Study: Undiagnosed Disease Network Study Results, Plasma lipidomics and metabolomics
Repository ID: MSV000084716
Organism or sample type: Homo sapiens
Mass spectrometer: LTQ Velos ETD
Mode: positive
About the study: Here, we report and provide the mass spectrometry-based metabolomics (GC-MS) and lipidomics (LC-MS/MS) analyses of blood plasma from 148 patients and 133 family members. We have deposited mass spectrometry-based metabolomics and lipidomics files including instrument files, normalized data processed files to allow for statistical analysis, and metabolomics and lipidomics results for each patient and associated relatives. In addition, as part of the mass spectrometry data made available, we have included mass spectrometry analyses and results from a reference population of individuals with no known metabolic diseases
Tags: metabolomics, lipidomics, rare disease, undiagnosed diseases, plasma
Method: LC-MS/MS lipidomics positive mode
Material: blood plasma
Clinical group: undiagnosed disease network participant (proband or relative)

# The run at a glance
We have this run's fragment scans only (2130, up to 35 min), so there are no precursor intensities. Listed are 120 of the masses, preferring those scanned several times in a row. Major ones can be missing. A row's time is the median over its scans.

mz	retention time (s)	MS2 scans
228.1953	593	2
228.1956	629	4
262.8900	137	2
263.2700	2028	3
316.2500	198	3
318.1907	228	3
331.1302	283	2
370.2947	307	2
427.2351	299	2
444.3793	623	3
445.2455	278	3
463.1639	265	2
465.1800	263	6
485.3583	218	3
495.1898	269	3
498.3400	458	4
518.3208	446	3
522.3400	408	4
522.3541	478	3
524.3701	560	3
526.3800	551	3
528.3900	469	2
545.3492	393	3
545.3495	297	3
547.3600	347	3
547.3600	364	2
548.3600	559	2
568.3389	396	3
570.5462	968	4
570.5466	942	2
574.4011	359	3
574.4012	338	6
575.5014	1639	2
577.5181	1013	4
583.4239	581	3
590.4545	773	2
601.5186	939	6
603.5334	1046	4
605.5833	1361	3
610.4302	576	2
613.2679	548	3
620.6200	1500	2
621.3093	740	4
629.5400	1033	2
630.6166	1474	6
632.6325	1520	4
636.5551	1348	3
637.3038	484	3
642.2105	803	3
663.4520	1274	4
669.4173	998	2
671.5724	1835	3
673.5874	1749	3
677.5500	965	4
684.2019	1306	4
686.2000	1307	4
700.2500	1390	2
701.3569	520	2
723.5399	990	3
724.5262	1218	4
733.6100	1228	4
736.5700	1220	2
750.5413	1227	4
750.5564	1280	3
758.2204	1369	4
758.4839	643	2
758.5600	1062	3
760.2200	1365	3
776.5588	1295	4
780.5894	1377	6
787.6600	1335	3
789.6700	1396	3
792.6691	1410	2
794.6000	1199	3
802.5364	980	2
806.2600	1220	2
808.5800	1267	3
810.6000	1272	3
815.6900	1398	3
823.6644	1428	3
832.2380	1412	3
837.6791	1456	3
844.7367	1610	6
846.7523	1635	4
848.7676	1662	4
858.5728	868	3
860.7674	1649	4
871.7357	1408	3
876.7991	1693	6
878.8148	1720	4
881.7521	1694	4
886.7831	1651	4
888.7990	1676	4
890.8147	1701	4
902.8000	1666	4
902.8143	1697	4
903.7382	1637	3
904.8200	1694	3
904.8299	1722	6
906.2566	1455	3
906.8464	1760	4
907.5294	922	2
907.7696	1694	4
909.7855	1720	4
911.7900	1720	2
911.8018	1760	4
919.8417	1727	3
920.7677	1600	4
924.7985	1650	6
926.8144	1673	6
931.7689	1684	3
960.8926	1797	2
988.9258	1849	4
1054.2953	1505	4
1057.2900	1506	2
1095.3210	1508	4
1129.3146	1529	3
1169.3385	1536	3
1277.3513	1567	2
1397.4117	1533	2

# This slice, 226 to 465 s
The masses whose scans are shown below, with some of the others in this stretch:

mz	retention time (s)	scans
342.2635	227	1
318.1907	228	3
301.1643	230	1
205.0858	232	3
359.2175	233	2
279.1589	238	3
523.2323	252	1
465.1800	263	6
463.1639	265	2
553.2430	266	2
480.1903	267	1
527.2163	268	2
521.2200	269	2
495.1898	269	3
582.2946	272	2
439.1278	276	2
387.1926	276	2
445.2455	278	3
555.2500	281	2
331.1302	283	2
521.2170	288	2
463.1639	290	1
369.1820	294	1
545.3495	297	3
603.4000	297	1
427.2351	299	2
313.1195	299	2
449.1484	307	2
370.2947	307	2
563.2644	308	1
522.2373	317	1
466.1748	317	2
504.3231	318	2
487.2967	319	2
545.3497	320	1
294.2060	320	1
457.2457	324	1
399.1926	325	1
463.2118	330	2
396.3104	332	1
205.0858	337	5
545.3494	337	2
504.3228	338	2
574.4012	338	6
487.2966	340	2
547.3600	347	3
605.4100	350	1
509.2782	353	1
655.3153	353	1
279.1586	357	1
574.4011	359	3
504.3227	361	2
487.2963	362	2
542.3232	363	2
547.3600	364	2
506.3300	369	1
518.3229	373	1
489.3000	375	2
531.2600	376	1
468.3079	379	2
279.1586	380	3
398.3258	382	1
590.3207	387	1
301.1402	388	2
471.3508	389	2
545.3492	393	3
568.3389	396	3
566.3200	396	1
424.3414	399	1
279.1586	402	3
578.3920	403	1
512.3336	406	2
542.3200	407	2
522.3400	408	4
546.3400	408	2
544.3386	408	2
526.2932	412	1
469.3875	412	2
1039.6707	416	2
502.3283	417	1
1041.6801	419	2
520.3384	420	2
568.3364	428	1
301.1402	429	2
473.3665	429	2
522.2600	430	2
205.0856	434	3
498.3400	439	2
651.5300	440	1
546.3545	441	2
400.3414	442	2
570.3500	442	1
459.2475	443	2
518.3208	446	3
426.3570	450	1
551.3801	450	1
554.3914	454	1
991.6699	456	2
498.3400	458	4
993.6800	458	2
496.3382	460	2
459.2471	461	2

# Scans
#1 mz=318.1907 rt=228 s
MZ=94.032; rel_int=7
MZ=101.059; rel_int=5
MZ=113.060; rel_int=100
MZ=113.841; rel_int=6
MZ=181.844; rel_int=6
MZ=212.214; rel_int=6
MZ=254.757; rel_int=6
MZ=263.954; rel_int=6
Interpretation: Ion C15H28NO6+, likely [M+NH4]+ of C15H24O6; structure open. A better scan would help confirm this.
Peak formulas, by exact mass: 101.059 C5H9O2+; 113.060 C6H9O2+

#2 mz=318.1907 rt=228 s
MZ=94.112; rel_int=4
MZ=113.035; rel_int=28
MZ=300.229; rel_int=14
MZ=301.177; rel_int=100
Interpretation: Ion formula C15H28NO6+; adduct and structure open. A better scan would help confirm this. Some main peaks are unassigned, so the spectrum may be mixed.

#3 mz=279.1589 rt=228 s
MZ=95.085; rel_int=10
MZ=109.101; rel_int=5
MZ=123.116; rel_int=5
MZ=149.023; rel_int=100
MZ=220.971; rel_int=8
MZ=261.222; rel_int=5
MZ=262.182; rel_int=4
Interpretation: Ion C16H23O4+, likely [M+H]+ of C16H22O4; structure open. Likely class: Benzene and substituted derivatives.
Peak formulas, by exact mass: 95.085 C7H11+; 109.101 C8H13+; 123.116 C9H15+; 149.023 C8H5O3+

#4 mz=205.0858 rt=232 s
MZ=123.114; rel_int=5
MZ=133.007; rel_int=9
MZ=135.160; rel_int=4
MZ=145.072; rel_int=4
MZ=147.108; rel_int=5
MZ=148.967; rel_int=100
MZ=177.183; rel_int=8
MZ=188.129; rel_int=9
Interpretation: Tentative composition C12H13O3+. A better scan would help confirm this. Some main peaks are unassigned, so the spectrum may be mixed.

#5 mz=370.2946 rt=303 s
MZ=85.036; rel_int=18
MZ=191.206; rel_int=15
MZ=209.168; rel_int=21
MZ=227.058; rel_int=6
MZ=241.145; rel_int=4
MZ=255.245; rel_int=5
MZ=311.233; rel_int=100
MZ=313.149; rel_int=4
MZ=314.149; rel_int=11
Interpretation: Tentative composition C21H40NO4+. A better scan would help confirm this. Some main peaks are unassigned, so the spectrum may be mixed.

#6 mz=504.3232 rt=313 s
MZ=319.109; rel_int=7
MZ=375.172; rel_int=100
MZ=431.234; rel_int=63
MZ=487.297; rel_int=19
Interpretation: Tentative composition C29H47NO4P+.
Candidates for C29H43O4P [M+NH4]+, with the chance of each: 47% CC(C)(C)c1cc2c(c(C(C)(C)C)c1)OP(=O)(O)Oc1c(cc(C(C)(C)C)cc1C(C)(C)C)C2; 53% something else
Peak formulas, by exact mass: 319.109 C17H20O4P+; 375.172 C21H28O4P+; 431.234 C25H36O4P+; 487.297 C29H44O4P+

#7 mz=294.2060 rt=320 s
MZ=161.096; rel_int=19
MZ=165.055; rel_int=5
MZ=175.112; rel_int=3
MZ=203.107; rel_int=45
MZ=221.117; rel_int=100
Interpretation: Ion formula C17H28NO3+; adduct and structure open. Likely class: Benzene and substituted derivatives.
Peak formulas, by exact mass: 161.096 C11H13O+; 165.055 C9H9O3+; 221.117 C13H17O3+

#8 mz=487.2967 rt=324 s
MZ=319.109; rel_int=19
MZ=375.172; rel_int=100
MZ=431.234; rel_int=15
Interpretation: [M+H]+ of C29H43O4P; best candidate, uncertain: CC(C)(C)c1cc2c(c(C(C)(C)C)c1)OP(=O)(O)Oc1c(cc(C(C)(C)C)cc1C(C)(C)C)C2. Likely class: Organic phosphoric acids and derivatives.
Candidates for C29H43O4P [M+H]+, with the chance of each: 54% CC(C)(C)c1cc2c(c(C(C)(C)C)c1)OP(=O)(O)Oc1c(cc(C(C)(C)C)cc1C(C)(C)C)C2; 4% CC(C)(C)c1ccc2c(C(C)(C)C)c1Cc1c(C(C)(C)C)ccc(c1C(C)(C)C)OP(=O)(O)O2; 4% COP1(=O)Oc2c(cc(C(C)(C)C)cc2C(C)(C)C)-c2cc(C(C)(C)C)cc(C(C)(C)C)c2O1; 4% CC(C)(C)c1cc2c(c(C(C)(C)C)c1)Cc1c(cc(C(C)(C)C)cc1C(C)(C)C)OP(=O)(O)O2; 34% something else
Peak formulas, by exact mass: 319.109 C17H20O4P+; 375.172 C21H28O4P+; 431.234 C25H36O4P+

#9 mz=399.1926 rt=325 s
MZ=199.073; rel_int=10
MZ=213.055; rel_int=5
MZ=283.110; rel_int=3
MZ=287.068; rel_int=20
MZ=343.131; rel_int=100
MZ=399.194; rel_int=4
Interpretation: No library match. Ranked ion formulas (unconfirmed): C20H32O6P+ 0.49. Neutral losses: C4H8 to 343.131.

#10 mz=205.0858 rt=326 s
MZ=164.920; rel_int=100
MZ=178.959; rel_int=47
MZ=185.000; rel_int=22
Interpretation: Reads as inorganic or metal-containing ion. A better scan would help confirm this.

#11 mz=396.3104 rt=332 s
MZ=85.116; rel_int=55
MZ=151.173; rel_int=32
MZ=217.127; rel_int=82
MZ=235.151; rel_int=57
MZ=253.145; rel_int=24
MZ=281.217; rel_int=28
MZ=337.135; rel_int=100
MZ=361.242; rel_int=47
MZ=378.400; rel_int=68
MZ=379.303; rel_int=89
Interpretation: Tentative composition C23H42NO4+. Some main peaks are unassigned, so the spectrum may be mixed.

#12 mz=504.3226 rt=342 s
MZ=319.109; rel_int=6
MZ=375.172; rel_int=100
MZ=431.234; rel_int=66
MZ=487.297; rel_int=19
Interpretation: Tentative composition C29H47NO4P+.
Candidates for C29H43O4P [M+NH4]+, with the chance of each: 47% CC(C)(C)c1cc2c(c(C(C)(C)C)c1)OP(=O)(O)Oc1c(cc(C(C)(C)C)cc1C(C)(C)C)C2; 53% something else
Peak formulas, by exact mass: 319.109 C17H20O4P+; 375.172 C21H28O4P+; 431.234 C25H36O4P+; 487.297 C29H44O4P+

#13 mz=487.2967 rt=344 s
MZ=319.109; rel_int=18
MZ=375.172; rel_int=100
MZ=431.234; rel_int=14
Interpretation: [M+H]+ of C29H43O4P; best candidate, uncertain: CC(C)(C)c1cc2c(c(C(C)(C)C)c1)OP(=O)(O)Oc1c(cc(C(C)(C)C)cc1C(C)(C)C)C2. Likely class: Organic phosphoric acids and derivatives.
Candidates for C29H43O4P [M+H]+, with the chance of each: 54% CC(C)(C)c1cc2c(c(C(C)(C)C)c1)OP(=O)(O)Oc1c(cc(C(C)(C)C)cc1C(C)(C)C)C2; 4% CC(C)(C)c1ccc2c(C(C)(C)C)c1Cc1c(C(C)(C)C)ccc(c1C(C)(C)C)OP(=O)(O)O2; 4% COP1(=O)Oc2c(cc(C(C)(C)C)cc2C(C)(C)C)-c2cc(C(C)(C)C)cc(C(C)(C)C)c2O1; 4% CC(C)(C)c1cc2c(c(C(C)(C)C)c1)Cc1c(cc(C(C)(C)C)cc1C(C)(C)C)OP(=O)(O)O2; 34% something else
Peak formulas, by exact mass: 319.109 C17H20O4P+; 375.172 C21H28O4P+; 431.234 C25H36O4P+

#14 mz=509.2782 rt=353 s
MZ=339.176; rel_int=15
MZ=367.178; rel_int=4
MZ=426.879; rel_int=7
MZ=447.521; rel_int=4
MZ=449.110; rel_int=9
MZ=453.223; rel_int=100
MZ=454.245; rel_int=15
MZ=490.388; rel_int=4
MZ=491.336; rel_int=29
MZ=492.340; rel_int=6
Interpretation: Ion formula C29H43NaO4P+; adduct and structure open. Another ion of the same compound would help confirm this.

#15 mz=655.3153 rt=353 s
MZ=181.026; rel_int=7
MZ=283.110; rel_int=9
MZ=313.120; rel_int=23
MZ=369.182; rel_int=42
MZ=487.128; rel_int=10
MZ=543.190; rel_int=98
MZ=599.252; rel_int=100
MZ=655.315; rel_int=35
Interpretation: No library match. Ranked ion formulas (unconfirmed): C40H44N2NaO5+ 0.18. Neutral losses: C4H8 to 599.252.

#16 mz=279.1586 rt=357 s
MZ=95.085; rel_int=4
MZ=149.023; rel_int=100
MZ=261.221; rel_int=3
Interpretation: Ion C16H23O4+, likely [M+H]+ of C16H22O4; structure open. Likely class: Benzene and substituted derivatives. A better scan would help confirm this.
Candidates for C16H22O4 [M+H]+, with the chance of each: 29% Dibutyl phthalate, CCCCOC(=O)c1ccccc1C(=O)OCCCC; 4% Octyl hydrogen phthalate, CCCCCCCCOC(=O)c1ccccc1C(=O)O; 4% Diisobutyl phthalate, CC(C)COC(=O)c1ccccc1C(=O)OCC(C)C; 63% something else
Peak formulas, by exact mass: 149.023 C8H5O3+

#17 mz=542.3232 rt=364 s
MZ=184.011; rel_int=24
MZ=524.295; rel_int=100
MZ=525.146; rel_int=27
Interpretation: Tentative composition C28H49NO7P+. A better scan would help confirm this.

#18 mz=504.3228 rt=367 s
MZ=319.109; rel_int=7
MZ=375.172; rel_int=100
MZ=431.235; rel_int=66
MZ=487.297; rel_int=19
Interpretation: Tentative composition C29H47NO4P+.
Candidates for C29H43O4P [M+NH4]+, with the chance of each: 47% CC(C)(C)c1cc2c(c(C(C)(C)C)c1)OP(=O)(O)Oc1c(cc(C(C)(C)C)cc1C(C)(C)C)C2; 53% something else
Peak formulas, by exact mass: 319.109 C17H20O4P+; 375.172 C21H28O4P+; 431.235 C25H36O4P+; 487.297 C29H44O4P+

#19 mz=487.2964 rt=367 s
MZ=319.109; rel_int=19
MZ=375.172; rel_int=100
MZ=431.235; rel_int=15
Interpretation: [M+H]+ of C29H43O4P; best candidate, uncertain: CC(C)(C)c1cc2c(c(C(C)(C)C)c1)OP(=O)(O)Oc1c(cc(C(C)(C)C)cc1C(C)(C)C)C2. Likely class: Organic phosphoric acids and derivatives.
Candidates for C29H43O4P [M+H]+, with the chance of each: 54% CC(C)(C)c1cc2c(c(C(C)(C)C)c1)OP(=O)(O)Oc1c(cc(C(C)(C)C)cc1C(C)(C)C)C2; 4% CC(C)(C)c1ccc2c(C(C)(C)C)c1Cc1c(C(C)(C)C)ccc(c1C(C)(C)C)OP(=O)(O)O2; 4% COP1(=O)Oc2c(cc(C(C)(C)C)cc2C(C)(C)C)-c2cc(C(C)(C)C)cc(C(C)(C)C)c2O1; 4% CC(C)(C)c1cc2c(c(C(C)(C)C)c1)Cc1c(cc(C(C)(C)C)cc1C(C)(C)C)OP(=O)(O)O2; 34% something else
Peak formulas, by exact mass: 319.109 C17H20O4P+; 375.172 C21H28O4P+; 431.235 C25H36O4P+

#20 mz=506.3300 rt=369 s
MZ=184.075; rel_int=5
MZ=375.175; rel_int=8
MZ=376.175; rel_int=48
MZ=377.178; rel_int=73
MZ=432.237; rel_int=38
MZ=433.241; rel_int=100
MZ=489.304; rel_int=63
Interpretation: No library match. No confident formula. Neutral losses: NH3 to 489.304.

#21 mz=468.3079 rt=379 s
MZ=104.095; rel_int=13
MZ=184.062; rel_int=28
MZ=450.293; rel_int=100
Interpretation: Tentative composition C22H47NO7P+. A better scan would help confirm this.

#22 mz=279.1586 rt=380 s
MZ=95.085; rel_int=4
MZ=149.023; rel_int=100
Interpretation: Tentatively Dibutyl phthalate, CCCCOC(=O)c1ccccc1C(=O)OCCCC or a related isomer (C16H22O4, [M+H]+). Likely class: Benzene and substituted derivatives.
Peak formulas, by exact mass: 149.023 C8H5O3+

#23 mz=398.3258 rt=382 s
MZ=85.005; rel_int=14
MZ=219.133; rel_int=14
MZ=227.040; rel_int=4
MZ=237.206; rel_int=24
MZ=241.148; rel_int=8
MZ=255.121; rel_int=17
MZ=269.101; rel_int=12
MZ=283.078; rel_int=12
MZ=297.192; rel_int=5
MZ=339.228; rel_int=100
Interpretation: Ion formula C23H44NO4+; adduct and structure open. A better scan would help confirm this. Some main peaks are unassigned, so the spectrum may be mixed.

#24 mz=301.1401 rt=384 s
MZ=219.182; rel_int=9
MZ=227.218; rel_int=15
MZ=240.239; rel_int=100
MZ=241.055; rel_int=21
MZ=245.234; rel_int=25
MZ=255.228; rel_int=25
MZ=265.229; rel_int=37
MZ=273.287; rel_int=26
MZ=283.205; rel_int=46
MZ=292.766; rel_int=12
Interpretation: Ion formula C16H22NaO4+; adduct and structure open. Another ion of the same compound would help confirm this. Some main peaks are unassigned, so the spectrum may be mixed.

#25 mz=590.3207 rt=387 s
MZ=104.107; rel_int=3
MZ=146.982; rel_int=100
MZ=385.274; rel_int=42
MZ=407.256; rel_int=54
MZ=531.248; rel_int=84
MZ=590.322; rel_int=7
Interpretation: Probably LPC 22:6, C30H50NO7P, as [M+Na]+.
Peak formulas, by exact mass: 146.982 C2H5NaO4P+; 385.274 C25H37O3+; 531.248 C27H41NaO7P+; 590.322 precursor

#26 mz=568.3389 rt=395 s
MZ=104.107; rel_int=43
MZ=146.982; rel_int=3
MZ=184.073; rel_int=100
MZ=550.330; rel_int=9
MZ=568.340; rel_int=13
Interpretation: Probably LPC 22:6, C30H50NO7P, as [M+H]+.
Peak formulas, by exact mass: 104.107 C5H14NO+; 184.073 C5H15NO4P+; 550.330 C30H49NO6P+; 568.340 precursor

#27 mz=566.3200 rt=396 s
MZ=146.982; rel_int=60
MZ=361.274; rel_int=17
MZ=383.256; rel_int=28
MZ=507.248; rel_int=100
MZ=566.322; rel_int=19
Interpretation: Probably LPC 20:4, C28H50NO7P, as [M+Na]+.
Peak formulas, by exact mass: 146.982 C2H5NaO4P+; 361.274 C23H37O3+; 507.248 C25H41NaO7P+; 566.322 precursor

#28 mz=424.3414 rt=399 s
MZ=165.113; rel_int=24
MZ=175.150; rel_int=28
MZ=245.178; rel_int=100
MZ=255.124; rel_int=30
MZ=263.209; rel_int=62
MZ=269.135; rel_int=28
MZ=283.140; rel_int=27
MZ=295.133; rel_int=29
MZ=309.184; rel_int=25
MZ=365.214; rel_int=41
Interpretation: Tentative composition C25H46NO4+. A better scan would help confirm this. Some main peaks are unassigned, so the spectrum may be mixed.

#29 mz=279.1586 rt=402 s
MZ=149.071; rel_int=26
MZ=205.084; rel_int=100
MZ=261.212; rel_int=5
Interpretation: Ion formula C16H23O4+; adduct and structure open. A better scan would help confirm this. Some main peaks are unassigned, so the spectrum may be mixed.

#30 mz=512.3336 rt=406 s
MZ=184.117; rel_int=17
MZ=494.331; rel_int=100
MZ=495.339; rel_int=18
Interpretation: Tentative composition C24H51NO8P+. Some main peaks are unassigned, so the spectrum may be mixed.

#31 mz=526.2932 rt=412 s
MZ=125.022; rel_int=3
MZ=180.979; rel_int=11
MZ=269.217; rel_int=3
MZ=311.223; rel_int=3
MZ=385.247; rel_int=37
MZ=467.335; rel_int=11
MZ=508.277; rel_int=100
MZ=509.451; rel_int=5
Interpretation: Tentative composition C27H45NO7P+. A better scan would help confirm this.

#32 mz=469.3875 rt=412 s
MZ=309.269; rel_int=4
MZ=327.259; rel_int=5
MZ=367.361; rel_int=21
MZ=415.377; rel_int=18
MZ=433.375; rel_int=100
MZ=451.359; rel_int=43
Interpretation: Tentative composition C28H53O5+. A better scan would help confirm this. Some main peaks are unassigned, so the spectrum may be mixed.

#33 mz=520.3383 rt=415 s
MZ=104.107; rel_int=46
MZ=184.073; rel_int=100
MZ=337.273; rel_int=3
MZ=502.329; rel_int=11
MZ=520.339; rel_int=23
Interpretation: Lipid: LPC 18:2 (C26H50NO7P, [M+H]+). The chain is known only by its carbons and double bonds.
Peak formulas, by exact mass: 104.107 C5H14NO+; 184.073 C5H15NO4P+; 502.329 C26H49NO6P+; 520.339 precursor

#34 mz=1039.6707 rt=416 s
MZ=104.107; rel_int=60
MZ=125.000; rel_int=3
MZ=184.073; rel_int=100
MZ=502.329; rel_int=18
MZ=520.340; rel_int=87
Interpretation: Appears at about the same time as scan 33, and together they fit one molecule, C26H50NO7P, as [M+H]+ there and [2M+H]+ here. That would make the ion C52H101N2O14P2+.
Peak formulas, by exact mass: 104.107 C5H14NO+; 184.073 C5H15NO4P+

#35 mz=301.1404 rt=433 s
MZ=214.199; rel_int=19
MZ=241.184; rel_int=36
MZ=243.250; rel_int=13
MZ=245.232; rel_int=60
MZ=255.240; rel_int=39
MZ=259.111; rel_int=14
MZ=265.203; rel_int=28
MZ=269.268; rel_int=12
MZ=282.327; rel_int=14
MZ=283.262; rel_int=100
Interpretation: Ion formula C16H22NaO4+; adduct and structure open. Another ion of the same compound would help confirm this. Some main peaks are unassigned, so the spectrum may be mixed.

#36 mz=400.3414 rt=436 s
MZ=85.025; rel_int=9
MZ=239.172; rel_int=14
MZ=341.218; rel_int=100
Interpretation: Ion formula C23H46NO4+; adduct and structure open. Some main peaks are unassigned, so the spectrum may be mixed.

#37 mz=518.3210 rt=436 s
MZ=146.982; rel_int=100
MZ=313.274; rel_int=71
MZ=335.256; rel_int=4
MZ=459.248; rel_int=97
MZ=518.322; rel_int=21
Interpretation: A weak lead: LPC 16:0, C24H50NO7P, [M+Na]+.
Peak formulas, by exact mass: 146.982 C2H5NaO4P+; 313.274 C19H37O3+; 459.248 C21H41NaO7P+; 518.322 precursor

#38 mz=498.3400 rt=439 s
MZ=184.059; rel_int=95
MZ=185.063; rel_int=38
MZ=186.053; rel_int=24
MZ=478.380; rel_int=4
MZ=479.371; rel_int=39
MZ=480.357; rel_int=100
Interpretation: Tentative composition C27H48NO7+. A better scan would help confirm this. Some main peaks are unassigned, so the spectrum may be mixed.

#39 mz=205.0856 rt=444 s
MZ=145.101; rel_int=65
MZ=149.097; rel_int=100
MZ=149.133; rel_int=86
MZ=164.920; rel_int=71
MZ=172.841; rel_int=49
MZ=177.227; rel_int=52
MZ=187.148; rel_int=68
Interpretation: Tentative composition C12H13O3+. A better scan would help confirm this.

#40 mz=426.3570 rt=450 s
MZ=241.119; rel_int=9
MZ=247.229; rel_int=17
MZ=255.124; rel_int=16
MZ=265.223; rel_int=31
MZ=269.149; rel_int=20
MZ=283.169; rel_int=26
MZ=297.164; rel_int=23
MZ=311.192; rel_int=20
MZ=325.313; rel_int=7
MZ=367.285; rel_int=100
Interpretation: Tentative composition C25H48NO4+.

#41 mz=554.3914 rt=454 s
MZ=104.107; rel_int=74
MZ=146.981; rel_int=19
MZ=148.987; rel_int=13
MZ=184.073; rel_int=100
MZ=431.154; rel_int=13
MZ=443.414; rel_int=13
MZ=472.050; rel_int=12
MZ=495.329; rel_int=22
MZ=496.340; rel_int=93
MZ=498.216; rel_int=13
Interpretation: Tentative composition C26H57N3O7P+. A better scan would help confirm this.
Peak formulas, by exact mass: 104.107 C5H14NO+; 184.073 C5H15NO4P+; 496.340 C24H51NO7P+

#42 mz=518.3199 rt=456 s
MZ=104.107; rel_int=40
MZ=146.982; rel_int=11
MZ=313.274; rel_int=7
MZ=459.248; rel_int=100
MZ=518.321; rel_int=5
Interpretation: Probably LPC 16:0, C24H50NO7P, as [M+Na]+.
Peak formulas, by exact mass: 104.107 C5H14NO+; 146.982 C2H5NaO4P+; 313.274 C19H37O3+; 459.248 C21H41NaO7P+; 518.321 precursor

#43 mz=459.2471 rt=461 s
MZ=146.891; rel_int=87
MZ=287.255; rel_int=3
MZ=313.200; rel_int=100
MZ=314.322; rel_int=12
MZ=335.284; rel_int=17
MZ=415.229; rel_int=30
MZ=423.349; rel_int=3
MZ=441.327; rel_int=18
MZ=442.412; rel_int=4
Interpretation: Tentative composition C21H41NaO7P+. A better scan would help confirm this.

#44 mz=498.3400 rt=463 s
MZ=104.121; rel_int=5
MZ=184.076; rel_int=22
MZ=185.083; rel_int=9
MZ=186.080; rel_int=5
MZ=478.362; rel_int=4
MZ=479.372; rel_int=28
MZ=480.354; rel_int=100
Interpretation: Tentative composition C27H48NO7+. A better scan would help confirm this. Some main peaks are unassigned, so the spectrum may be mixed.

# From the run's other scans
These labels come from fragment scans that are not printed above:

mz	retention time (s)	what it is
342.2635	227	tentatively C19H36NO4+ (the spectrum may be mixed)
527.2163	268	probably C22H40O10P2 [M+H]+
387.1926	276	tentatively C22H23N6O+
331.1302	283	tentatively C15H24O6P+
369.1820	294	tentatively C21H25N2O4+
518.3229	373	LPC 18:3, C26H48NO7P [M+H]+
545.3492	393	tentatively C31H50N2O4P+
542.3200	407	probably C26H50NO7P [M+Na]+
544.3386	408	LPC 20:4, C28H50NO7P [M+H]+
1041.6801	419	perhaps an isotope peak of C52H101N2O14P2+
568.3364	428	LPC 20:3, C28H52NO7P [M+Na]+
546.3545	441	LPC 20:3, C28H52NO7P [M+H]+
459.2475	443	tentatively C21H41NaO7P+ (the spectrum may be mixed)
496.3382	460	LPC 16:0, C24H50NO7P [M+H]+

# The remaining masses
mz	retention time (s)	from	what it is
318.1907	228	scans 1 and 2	probably C15H24O6 [M+NH4]+
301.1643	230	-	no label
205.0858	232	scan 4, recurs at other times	tentatively C12H13O3+ (the spectrum may be mixed) (perhaps background, or a peak's tail)
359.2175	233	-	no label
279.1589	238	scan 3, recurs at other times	probably C16H22O4 [M+H]+ (perhaps background, or a peak's tail)
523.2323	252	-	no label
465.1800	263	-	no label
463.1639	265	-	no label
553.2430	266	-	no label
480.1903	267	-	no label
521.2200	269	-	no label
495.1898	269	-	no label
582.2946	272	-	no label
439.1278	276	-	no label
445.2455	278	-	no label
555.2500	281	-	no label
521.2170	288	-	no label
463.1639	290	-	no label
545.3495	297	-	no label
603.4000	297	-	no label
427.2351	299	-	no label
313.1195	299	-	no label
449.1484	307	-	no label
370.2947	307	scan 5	tentatively C21H40NO4+ (the spectrum may be mixed)
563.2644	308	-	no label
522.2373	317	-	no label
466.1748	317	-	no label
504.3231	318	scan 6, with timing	probably [M+NH4]+ of the molecule that gives 487.2967 (C29H43O4P), usually a lab contaminant
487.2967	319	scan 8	tentatively CC(C)(C)c1cc2c(c(C(C)(C)C)c1)OP(=O)(O)Oc1c(cc(C(C)(C)C)cc1C(C)(C)C)C2, C29H43O4P [M+H]+, usually a lab contaminant
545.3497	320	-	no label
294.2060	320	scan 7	C17H28NO3+
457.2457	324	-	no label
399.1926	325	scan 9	no label
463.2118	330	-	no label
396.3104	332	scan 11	tentatively C23H42NO4+ (the spectrum may be mixed)
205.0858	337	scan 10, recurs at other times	probably an inorganic or metal-containing ion (perhaps background, or a peak's tail)
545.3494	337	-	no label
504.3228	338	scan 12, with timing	probably [M+NH4]+ of the molecule that gives 487.2966 (C29H43O4P), usually a lab contaminant
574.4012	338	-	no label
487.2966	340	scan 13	tentatively CC(C)(C)c1cc2c(c(C(C)(C)C)c1)OP(=O)(O)Oc1c(cc(C(C)(C)C)cc1C(C)(C)C)C2, C29H43O4P [M+H]+, usually a lab contaminant
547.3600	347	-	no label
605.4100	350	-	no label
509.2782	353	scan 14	probably C29H43NaO4P+
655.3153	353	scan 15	no label
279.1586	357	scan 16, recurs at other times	probably C16H22O4 [M+H]+ (perhaps background, or a peak's tail)
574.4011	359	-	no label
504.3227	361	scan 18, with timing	probably [M+NH4]+ of the molecule that gives 487.2963 (C29H43O4P), usually a lab contaminant
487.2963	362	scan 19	tentatively CC(C)(C)c1cc2c(c(C(C)(C)C)c1)OP(=O)(O)Oc1c(cc(C(C)(C)C)cc1C(C)(C)C)C2, C29H43O4P [M+H]+, usually a lab contaminant
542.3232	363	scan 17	tentatively C28H49NO7P+
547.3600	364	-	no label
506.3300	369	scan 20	no label
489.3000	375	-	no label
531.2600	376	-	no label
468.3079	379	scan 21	tentatively C22H47NO7P+
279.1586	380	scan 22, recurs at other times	tentatively Dibutyl phthalate or an isomer, C16H22O4 [M+H]+, usually a lab contaminant (perhaps background, or a peak's tail)
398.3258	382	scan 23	probably C23H44NO4+ (the spectrum may be mixed)
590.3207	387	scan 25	likely LPC 22:6, C30H50NO7P [M+Na]+
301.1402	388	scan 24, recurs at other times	probably C16H22NaO4+ (the spectrum may be mixed) (perhaps background, or a peak's tail)
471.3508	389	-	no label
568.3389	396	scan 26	likely LPC 22:6, C30H50NO7P [M+H]+
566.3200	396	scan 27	likely LPC 20:4, C28H50NO7P [M+Na]+
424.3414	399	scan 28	tentatively C25H46NO4+ (the spectrum may be mixed)
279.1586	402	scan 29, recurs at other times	probably C16H23O4+ (the spectrum may be mixed) (perhaps background, or a peak's tail)
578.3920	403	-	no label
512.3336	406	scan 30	tentatively C24H51NO8P+ (the spectrum may be mixed)
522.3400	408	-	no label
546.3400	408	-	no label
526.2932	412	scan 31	tentatively C27H45NO7P+
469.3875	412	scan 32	tentatively C28H53O5+ (the spectrum may be mixed)
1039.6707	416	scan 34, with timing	probably [2M+H]+ of the molecule that gives 520.3384 (LPC 18:2)
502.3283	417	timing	probably [M+H-H2O]+ of the molecule that gives 520.3384 (LPC 18:2)
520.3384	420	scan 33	LPC 18:2, C26H50NO7P [M+H]+
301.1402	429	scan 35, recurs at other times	probably C16H22NaO4+ (the spectrum may be mixed) (perhaps background, or a peak's tail)
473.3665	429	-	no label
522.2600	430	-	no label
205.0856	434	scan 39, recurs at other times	tentatively C12H13O3+ (perhaps background, or a peak's tail)
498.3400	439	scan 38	tentatively C27H48NO7+ (the spectrum may be mixed)
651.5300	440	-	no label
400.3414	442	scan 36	probably C23H46NO4+ (the spectrum may be mixed)
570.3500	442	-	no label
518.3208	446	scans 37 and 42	likely LPC 16:0, C24H50NO7P [M+Na]+
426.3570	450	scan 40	tentatively C25H48NO4+
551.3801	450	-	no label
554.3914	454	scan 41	tentatively C26H57N3O7P+
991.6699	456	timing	probably [2M+H]+ of the molecule that gives 496.3382 (LPC 16:0)
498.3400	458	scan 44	tentatively C27H48NO7+ (the spectrum may be mixed)
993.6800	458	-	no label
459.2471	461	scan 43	tentatively C21H41NaO7P+

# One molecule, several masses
- At 319 s, 2 masses probably come from one molecule, tentatively CC(C)(C)c1cc2c(c(C(C)(C)C)c1)OP(=O)(O)Oc1c(cc(C(C)(C)C)cc1C(C)(C)C)C2 (C29H43O4P), usually a lab contaminant: 487.2967 [M+H]+ and 504.3231 [M+NH4]+.
- At 340 s, 2 masses probably come from one molecule, tentatively CC(C)(C)c1cc2c(c(C(C)(C)C)c1)OP(=O)(O)Oc1c(cc(C(C)(C)C)cc1C(C)(C)C)C2 (C29H43O4P), usually a lab contaminant: 487.2966 [M+H]+ and 504.3228 [M+NH4]+.
- At 362 s, 2 masses probably come from one molecule, tentatively CC(C)(C)c1cc2c(c(C(C)(C)C)c1)OP(=O)(O)Oc1c(cc(C(C)(C)C)cc1C(C)(C)C)C2 (C29H43O4P), usually a lab contaminant: 487.2963 [M+H]+ and 504.3227 [M+NH4]+.
- At 420 s, 3 masses probably come from one molecule, LPC 18:2 (C26H50NO7P): 520.3384 [M+H]+, 502.3283 [M+H-H2O]+ and 1039.6707 [2M+H]+.
- At 460 s, 2 masses probably come from one molecule, LPC 16:0 (C24H50NO7P): 496.3382 [M+H]+ and 991.6699 [2M+H]+.